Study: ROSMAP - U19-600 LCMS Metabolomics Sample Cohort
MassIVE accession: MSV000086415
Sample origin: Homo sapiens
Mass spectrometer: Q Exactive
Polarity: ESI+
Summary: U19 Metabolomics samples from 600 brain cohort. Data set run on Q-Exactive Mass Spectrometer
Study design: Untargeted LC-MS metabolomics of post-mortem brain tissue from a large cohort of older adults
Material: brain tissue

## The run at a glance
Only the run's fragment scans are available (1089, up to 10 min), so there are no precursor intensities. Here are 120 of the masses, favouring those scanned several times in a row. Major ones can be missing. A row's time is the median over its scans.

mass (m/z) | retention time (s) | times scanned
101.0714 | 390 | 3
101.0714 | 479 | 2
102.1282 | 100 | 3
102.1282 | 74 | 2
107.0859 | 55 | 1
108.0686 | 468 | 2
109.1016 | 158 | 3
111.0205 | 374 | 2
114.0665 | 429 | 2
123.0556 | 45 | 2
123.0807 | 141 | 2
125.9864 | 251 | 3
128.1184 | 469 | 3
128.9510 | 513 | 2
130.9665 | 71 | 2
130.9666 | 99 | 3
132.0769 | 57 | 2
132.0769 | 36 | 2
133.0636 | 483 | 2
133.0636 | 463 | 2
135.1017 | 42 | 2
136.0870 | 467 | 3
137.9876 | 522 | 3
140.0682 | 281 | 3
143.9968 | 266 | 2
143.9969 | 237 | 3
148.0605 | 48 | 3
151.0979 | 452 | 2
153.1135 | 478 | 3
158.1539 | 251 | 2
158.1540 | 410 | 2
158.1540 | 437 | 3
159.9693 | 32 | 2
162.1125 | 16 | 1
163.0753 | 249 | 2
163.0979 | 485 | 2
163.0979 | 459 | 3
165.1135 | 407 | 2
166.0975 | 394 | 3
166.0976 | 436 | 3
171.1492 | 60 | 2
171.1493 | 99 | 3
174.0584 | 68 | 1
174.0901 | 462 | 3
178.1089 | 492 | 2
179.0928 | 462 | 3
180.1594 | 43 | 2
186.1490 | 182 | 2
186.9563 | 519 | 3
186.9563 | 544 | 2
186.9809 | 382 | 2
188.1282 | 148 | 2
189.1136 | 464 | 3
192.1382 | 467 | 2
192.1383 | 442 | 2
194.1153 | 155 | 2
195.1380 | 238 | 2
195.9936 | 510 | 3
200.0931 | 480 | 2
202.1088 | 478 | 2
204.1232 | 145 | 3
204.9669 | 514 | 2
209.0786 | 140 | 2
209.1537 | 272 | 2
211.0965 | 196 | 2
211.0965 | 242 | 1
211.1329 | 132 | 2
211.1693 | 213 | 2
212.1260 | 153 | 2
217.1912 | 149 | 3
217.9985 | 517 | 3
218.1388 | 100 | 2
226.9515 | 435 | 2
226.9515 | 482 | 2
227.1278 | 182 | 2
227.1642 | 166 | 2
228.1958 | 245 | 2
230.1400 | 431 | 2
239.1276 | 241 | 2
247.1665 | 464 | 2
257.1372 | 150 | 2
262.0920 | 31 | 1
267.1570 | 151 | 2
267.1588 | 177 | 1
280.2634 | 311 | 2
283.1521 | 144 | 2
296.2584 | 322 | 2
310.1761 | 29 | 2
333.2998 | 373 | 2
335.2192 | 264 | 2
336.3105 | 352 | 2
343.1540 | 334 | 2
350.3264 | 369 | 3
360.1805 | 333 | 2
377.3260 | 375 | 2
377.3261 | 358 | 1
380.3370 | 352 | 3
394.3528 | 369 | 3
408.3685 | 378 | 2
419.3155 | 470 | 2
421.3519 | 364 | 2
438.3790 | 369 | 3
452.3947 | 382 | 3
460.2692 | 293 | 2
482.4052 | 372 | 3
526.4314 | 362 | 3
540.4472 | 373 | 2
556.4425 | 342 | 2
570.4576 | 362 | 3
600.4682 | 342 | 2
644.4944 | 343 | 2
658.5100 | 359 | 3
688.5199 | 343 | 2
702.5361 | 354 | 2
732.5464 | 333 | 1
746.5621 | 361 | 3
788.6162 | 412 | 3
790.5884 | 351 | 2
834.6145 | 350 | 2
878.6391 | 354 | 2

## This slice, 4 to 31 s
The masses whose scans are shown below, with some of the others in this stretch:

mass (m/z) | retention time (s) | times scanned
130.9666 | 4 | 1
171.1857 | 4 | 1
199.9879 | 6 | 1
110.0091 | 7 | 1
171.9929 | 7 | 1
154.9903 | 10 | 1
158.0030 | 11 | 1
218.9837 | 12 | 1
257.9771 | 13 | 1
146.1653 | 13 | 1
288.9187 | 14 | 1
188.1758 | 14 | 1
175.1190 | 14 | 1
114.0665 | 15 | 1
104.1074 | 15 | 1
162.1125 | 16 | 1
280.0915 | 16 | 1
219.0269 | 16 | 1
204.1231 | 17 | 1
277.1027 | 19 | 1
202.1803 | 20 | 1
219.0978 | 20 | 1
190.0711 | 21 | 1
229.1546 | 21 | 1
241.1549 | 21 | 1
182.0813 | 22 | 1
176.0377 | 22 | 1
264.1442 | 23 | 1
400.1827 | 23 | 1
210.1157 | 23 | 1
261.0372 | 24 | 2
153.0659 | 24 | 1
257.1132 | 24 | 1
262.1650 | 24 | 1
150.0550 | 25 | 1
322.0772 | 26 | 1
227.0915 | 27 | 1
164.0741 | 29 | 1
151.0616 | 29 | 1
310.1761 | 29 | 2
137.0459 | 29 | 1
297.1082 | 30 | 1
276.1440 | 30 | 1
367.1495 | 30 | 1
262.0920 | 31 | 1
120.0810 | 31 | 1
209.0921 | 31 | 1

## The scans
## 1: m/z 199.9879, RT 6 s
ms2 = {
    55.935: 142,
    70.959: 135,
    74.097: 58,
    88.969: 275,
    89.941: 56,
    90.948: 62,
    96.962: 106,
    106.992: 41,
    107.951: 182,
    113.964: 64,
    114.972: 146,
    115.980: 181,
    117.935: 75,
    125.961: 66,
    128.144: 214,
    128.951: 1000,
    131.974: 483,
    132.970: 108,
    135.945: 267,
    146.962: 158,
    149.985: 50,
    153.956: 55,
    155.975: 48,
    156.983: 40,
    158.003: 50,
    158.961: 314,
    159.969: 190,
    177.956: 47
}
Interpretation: Likely inorganic or metal-containing ion.

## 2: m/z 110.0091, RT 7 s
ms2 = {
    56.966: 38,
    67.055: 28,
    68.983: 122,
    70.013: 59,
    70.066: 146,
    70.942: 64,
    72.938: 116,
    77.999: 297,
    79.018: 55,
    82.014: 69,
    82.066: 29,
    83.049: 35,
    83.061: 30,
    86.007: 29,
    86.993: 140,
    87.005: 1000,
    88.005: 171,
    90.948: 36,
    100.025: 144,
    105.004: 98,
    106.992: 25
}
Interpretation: Likely magnesium adduct ion: MgC3H4NO2+.

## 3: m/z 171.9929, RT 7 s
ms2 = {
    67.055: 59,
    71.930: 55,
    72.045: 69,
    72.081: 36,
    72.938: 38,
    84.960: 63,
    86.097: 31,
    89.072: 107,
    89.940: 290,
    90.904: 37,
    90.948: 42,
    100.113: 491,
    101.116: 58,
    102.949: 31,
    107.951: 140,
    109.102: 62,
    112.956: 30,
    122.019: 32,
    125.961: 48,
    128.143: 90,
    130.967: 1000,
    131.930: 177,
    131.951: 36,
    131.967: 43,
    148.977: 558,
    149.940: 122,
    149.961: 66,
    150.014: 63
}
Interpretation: Likely inorganic or metal-containing ion.

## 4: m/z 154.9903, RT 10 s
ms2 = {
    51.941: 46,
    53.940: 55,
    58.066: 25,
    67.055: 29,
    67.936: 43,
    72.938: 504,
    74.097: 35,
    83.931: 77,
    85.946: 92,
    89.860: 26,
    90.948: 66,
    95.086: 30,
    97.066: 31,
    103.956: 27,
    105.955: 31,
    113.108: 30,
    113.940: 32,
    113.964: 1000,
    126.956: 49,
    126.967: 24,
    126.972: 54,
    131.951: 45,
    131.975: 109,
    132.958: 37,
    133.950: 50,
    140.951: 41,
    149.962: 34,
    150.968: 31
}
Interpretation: Likely inorganic or metal-containing ion.

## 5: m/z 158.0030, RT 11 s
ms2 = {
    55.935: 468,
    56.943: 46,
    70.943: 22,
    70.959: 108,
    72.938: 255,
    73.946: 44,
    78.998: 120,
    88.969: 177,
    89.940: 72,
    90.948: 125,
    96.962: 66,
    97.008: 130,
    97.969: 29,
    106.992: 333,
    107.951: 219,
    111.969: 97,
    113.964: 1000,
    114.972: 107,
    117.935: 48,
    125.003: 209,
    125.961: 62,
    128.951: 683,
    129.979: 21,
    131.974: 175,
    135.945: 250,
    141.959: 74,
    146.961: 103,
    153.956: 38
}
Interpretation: Likely inorganic or metal-containing ion.

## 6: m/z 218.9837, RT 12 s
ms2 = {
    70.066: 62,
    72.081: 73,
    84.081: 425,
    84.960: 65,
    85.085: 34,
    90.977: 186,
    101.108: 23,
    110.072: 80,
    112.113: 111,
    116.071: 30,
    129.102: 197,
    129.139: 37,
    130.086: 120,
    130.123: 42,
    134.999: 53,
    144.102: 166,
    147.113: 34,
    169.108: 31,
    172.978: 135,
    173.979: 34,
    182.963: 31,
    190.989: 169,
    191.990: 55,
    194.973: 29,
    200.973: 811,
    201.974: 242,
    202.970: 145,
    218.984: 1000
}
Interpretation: Tentative composition C7H4N2NaO3S+. This spectrum alone may not be enough to confirm it.

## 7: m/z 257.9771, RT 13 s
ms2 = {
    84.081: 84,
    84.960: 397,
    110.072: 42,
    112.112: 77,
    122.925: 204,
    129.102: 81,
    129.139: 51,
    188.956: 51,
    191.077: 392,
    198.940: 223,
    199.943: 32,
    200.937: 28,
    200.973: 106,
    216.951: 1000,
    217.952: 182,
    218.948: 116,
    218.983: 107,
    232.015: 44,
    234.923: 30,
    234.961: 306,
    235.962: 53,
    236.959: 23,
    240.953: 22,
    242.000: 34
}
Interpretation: Likely inorganic or metal-containing ion.

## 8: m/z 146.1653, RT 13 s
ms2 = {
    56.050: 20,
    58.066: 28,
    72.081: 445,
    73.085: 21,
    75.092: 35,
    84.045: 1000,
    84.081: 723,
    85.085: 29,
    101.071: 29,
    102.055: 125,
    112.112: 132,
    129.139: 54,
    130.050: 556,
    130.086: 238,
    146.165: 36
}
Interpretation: The ion is C7H20N3+. Some main peaks are unassigned, so the spectrum may be mixed.

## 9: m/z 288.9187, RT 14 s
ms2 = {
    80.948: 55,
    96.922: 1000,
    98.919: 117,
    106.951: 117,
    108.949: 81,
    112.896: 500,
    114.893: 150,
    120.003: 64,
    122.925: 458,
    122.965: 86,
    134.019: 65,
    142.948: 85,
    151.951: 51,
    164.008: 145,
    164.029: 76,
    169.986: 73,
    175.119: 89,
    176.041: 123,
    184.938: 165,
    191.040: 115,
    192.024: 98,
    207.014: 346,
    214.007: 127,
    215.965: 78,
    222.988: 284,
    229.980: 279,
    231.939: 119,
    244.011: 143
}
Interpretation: Likely inorganic or metal-containing ion.

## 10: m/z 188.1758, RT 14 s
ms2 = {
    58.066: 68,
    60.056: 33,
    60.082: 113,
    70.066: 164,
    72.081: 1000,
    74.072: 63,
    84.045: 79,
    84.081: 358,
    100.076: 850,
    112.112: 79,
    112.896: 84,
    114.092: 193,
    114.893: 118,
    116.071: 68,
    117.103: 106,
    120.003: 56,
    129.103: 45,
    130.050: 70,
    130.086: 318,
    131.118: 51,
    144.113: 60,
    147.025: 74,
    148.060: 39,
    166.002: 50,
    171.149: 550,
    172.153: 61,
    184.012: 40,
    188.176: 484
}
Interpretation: Likely N1-Acetylspermidine, CC(=O)NCCCNCCCCN (C9H21N3O, [M+H]+). Class: Carboximidic acids and derivatives.
Chance of each structure for C9H21N3O [M+H]+:
  N1-Acetylspermidine, CC(=O)NCCCNCCCCN 0.78
  N8-Acetylspermidine, CC(=O)NCCCCNCCCN 0.03
  none of these 0.19
Peaks:
  188.176 C9H22N3O+ precursor
  171.149 C9H19N2O+ loss of NH3
  144.113 C6H14N3O+ loss of C3H8
  131.118 C6H15N2O+ from *CNCCCNC(C)=O
  129.103 C6H13N2O+ from *CNCCCNC(C)=O
  117.103 C5H13N2O+ from *NCCCNC(C)=O
  114.092 C6H12NO+ loss of C3H10N2
  112.112 C7H14N+ loss of C2H8N2O
  100.076 C5H10NO+ from *CCCNC(C)=O
  84.081 C5H10N+ loss of C4H12N2O
  84.045 C4H6NO+
  72.081 C4H10N+ from *CCCCN
  70.066 C4H8N+ loss of C5H14N2O
  60.082 C3H10N+ loss of C6H12N2O
  58.066 C3H8N+ loss of C6H14N2O

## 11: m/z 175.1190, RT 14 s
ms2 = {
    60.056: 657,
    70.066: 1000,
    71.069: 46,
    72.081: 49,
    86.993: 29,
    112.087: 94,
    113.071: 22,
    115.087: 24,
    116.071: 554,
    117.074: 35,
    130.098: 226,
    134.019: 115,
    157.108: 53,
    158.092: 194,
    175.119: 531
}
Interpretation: [M+H]+ of C6H14N4O2; best candidate, uncertain: Arginine, NC(N)=NCCCC(N)C(=O)O. Class: Carboxylic acids and derivatives.
Chance of each structure for C6H14N4O2 [M+H]+:
  Arginine, NC(N)=NCCCC(N)C(=O)O 0.69
  none of these 0.31
Peaks:
  175.119 C6H15N4O2+ precursor
  158.092 C6H12N3O2+ loss of NH3
  157.108 C6H13N4O+ loss of H2O
  130.098 C5H12N3O+ loss of CH3NO
  116.071 C5H10NO2+ loss of CH5N3
  112.087 C5H10N3+ loss of CH5NO2
  72.081 C4H10N+ loss of C2H5N3O2
  70.066 C4H8N+ loss of C2H7N3O2

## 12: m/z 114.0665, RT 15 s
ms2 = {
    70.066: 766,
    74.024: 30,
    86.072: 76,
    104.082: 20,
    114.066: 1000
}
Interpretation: The ion is C4H8N3O+.

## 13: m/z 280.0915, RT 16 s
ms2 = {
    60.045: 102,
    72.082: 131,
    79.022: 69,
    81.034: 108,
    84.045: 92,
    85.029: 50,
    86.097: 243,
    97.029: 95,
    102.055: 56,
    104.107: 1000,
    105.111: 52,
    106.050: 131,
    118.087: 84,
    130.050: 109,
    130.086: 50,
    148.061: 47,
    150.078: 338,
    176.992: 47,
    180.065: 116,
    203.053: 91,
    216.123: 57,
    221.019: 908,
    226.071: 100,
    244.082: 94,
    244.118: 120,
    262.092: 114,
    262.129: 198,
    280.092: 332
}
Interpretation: Likely Glycero-3-phosphocholine, C[N+](C)(C)CCOP(=O)([O-])OCC(O)CO (C8H20NO6P, [M+Na]+). Class: Glycerophospholipids.
Chance of each structure for C8H20NO6P [M+Na]+:
  Glycero-3-phosphocholine, C[N+](C)(C)CCOP(=O)([O-])OCC(O)CO 0.74
  beta-glycerylphosphocholine, C[N+](C)(C)CCOP(=O)([O-])OC(CO)CO 0.06
  none of these 0.20
Peaks:
  280.092 C8H20NNaO6P+ precursor
  221.019 C5H11NaO6P+ from *CCOP(=O)([O-])OCC(O)CO
  176.992 C3H7NaO5P+ loss of C5H13NO
  130.086 C6H12NO2+
  130.050 C5H8NO3+
  118.087 C5H12NO2+ loss of C3H8NaO4P
  106.050 C3H8NO3+ loss of C5H12NaO3P
  104.107 C5H14NO+ choline
  102.055 C4H8NO2+
  97.029 C5H5O2+
  86.097 C5H12N+ loss of C3H8NaO6P
  85.029 C4H5O2+
  84.045 C4H6NO+
  81.034 C5H5O+
  72.082 C4H10N+
  60.045 C2H6NO+

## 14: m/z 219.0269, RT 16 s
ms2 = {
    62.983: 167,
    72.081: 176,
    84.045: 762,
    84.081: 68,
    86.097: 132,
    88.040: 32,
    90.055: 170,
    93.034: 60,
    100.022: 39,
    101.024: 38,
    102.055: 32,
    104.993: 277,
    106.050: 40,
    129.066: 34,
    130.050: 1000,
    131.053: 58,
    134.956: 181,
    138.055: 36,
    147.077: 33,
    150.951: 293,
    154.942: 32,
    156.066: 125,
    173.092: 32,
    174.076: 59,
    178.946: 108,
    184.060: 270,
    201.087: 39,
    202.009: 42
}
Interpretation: Low-mass fragments fit 130.050 C5H8NO3+, 93.034 C6H5O+, 90.055 C3H8NO2+, 84.045 C4H6NO+. Often a marker: 84.045 (glutamate or glutamine fragment); isomers are possible. No formula scored well. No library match.

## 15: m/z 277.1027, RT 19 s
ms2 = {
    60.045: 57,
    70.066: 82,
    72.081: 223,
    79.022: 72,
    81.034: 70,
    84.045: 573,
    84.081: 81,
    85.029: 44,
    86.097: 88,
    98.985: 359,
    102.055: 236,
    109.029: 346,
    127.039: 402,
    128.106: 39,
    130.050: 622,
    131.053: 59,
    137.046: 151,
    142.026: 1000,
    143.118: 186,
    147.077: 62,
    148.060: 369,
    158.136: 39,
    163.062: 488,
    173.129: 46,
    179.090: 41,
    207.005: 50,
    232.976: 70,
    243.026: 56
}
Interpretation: [M+H]+ of C10H16N2O7; best candidate, uncertain: .gamma.-Glutamyl-L-glutamic Acid, NC(CCC(=O)NC(CCC(=O)O)C(=O)O)C(=O)O. Class: Carboxylic acids and derivatives.
Chance of each structure for C10H16N2O7 [M+H]+:
  .gamma.-Glutamyl-L-glutamic Acid, NC(CCC(=O)NC(CCC(=O)O)C(=O)O)C(=O)O 0.57
  Glu-glu, NC(CCC(=O)O)C(=O)NC(CCC(=O)O)C(=O)O 0.11
  2-[(4-amino-1-carboxy-4-oxobutyl)amino]pentanedioic acid, NC(=O)CCC(NC(CCC(=O)O)C(=O)O)C(=O)O 0.03
  none of these 0.29
Peaks:
  148.060 C5H10NO4+ loss of C5H7NO3
  147.077 C5H11N2O3+ loss of C5H6O4
  143.118 C7H15N2O+ loss of C3H2O6
  142.026 C6H6O4+•
  130.050 C5H8NO3+ loss of C5H9NO4
  127.039 C6H7O3+ loss of C4H10N2O4
  109.029 C6H5O2+ loss of C4H12N2O5
  102.055 C4H8NO2+ loss of C6H9NO5
  86.097 C5H12N+ loss of C5H5NO7
  85.029 C4H5O2+ loss of C6H12N2O5
  84.081 C5H10N+ loss of C5H7NO7
  84.045 C4H6NO+ loss of C6H11NO6
  81.034 C5H5O+ loss of C5H12N2O6
  72.081 C4H10N+
  70.066 C4H8N+
  60.045 C2H6NO+

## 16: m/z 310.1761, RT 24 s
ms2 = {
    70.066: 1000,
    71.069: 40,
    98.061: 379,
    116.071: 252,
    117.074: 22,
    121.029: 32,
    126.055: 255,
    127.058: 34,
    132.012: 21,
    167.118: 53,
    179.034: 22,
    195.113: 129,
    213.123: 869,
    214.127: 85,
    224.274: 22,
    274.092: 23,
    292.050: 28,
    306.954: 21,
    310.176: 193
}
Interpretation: Likely Pro-Pro-Pro, O=C(O)C1CCCN1C(=O)C1CCCN1C(=O)C1CCCN1 or a close isomer (C15H23N3O4, [M+H]+). Class: Polypeptides.
Peaks:
  310.176 C15H24N3O4+ precursor
  213.123 C10H17N2O3+ loss of C5H7NO
  195.113 C10H15N2O2+ loss of C5H9NO2
  167.118 C9H15N2O+ loss of C6H9NO3
  126.055 C6H8NO2+ loss of C9H16N2O2
  116.071 C5H10NO2+ loss of C10H14N2O2
  98.061 C5H8NO+
  70.066 C4H8N+

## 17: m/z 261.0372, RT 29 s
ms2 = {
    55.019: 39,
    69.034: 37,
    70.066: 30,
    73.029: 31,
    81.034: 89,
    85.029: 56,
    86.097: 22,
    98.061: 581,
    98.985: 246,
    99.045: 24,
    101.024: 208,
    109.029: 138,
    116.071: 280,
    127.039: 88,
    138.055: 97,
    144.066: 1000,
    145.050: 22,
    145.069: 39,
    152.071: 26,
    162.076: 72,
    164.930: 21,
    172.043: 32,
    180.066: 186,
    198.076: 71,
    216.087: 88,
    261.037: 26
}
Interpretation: Likely formula C6H13O9P ([M+H]+, ion C6H14O9P+). Some main peaks are unassigned, so the spectrum may be mixed.

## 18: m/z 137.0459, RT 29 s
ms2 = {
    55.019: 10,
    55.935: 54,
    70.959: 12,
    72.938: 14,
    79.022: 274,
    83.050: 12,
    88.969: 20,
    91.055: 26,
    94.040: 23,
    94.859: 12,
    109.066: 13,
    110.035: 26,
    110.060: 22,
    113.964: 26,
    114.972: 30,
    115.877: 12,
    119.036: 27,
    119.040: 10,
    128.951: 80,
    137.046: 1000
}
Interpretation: The ion is C5H5N4O+. A better scan would help confirm this.

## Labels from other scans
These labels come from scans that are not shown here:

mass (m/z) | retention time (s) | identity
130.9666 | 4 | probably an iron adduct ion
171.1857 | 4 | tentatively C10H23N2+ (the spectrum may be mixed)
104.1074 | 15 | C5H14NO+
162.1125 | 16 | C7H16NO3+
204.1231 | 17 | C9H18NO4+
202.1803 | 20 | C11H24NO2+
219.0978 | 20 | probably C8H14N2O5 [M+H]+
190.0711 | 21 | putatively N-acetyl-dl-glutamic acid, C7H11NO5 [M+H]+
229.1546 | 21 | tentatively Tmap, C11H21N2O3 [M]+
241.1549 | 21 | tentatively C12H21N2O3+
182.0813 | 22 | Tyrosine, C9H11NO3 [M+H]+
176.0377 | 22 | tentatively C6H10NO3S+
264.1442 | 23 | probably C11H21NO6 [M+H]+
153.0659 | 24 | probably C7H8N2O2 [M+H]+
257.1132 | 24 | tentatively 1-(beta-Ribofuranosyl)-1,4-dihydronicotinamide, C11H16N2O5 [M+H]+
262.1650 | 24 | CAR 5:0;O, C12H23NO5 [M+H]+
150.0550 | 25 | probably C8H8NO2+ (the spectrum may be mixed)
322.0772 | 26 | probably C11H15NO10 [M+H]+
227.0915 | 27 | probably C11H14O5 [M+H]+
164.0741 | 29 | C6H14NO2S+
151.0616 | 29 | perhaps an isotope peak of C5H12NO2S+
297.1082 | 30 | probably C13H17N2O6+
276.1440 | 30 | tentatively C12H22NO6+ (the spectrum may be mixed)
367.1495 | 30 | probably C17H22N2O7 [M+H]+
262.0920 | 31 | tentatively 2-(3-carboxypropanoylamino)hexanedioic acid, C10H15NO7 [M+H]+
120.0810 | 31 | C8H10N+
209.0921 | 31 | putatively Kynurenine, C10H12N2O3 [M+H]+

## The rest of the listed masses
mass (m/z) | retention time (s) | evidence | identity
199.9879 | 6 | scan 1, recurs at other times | probably an inorganic or metal-containing ion (perhaps background, or a peak's tail)
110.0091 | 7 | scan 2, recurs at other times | probably a magnesium adduct ion (perhaps background, or a peak's tail)
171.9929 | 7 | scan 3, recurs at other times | probably an inorganic or metal-containing ion (perhaps background, or a peak's tail)
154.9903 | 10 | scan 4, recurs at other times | probably an inorganic or metal-containing ion (perhaps background, or a peak's tail)
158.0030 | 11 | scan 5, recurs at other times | probably an inorganic or metal-containing ion (perhaps background, or a peak's tail)
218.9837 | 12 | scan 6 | tentatively C7H4N2NaO3S+
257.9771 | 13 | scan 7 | probably an inorganic or metal-containing ion
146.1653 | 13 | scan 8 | probably C7H20N3+ (the spectrum may be mixed)
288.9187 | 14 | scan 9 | probably an inorganic or metal-containing ion
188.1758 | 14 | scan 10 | likely N1-Acetylspermidine, C9H21N3O [M+H]+
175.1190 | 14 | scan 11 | tentatively Arginine, C6H14N4O2 [M+H]+
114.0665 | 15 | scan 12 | probably C4H8N3O+
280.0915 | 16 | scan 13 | likely Glycero-3-phosphocholine, C8H20NO6P [M+Na]+
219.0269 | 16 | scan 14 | unassigned
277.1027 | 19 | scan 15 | tentatively .gamma.-Glutamyl-L-glutamic Acid, C10H16N2O7 [M+H]+
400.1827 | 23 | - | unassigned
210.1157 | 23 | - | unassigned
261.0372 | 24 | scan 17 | probably C6H13O9P [M+H]+ (the spectrum may be mixed)
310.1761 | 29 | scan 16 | likely Pro-Pro-Pro or an isomer, C15H23N3O4 [M+H]+
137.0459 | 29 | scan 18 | probably C5H5N4O+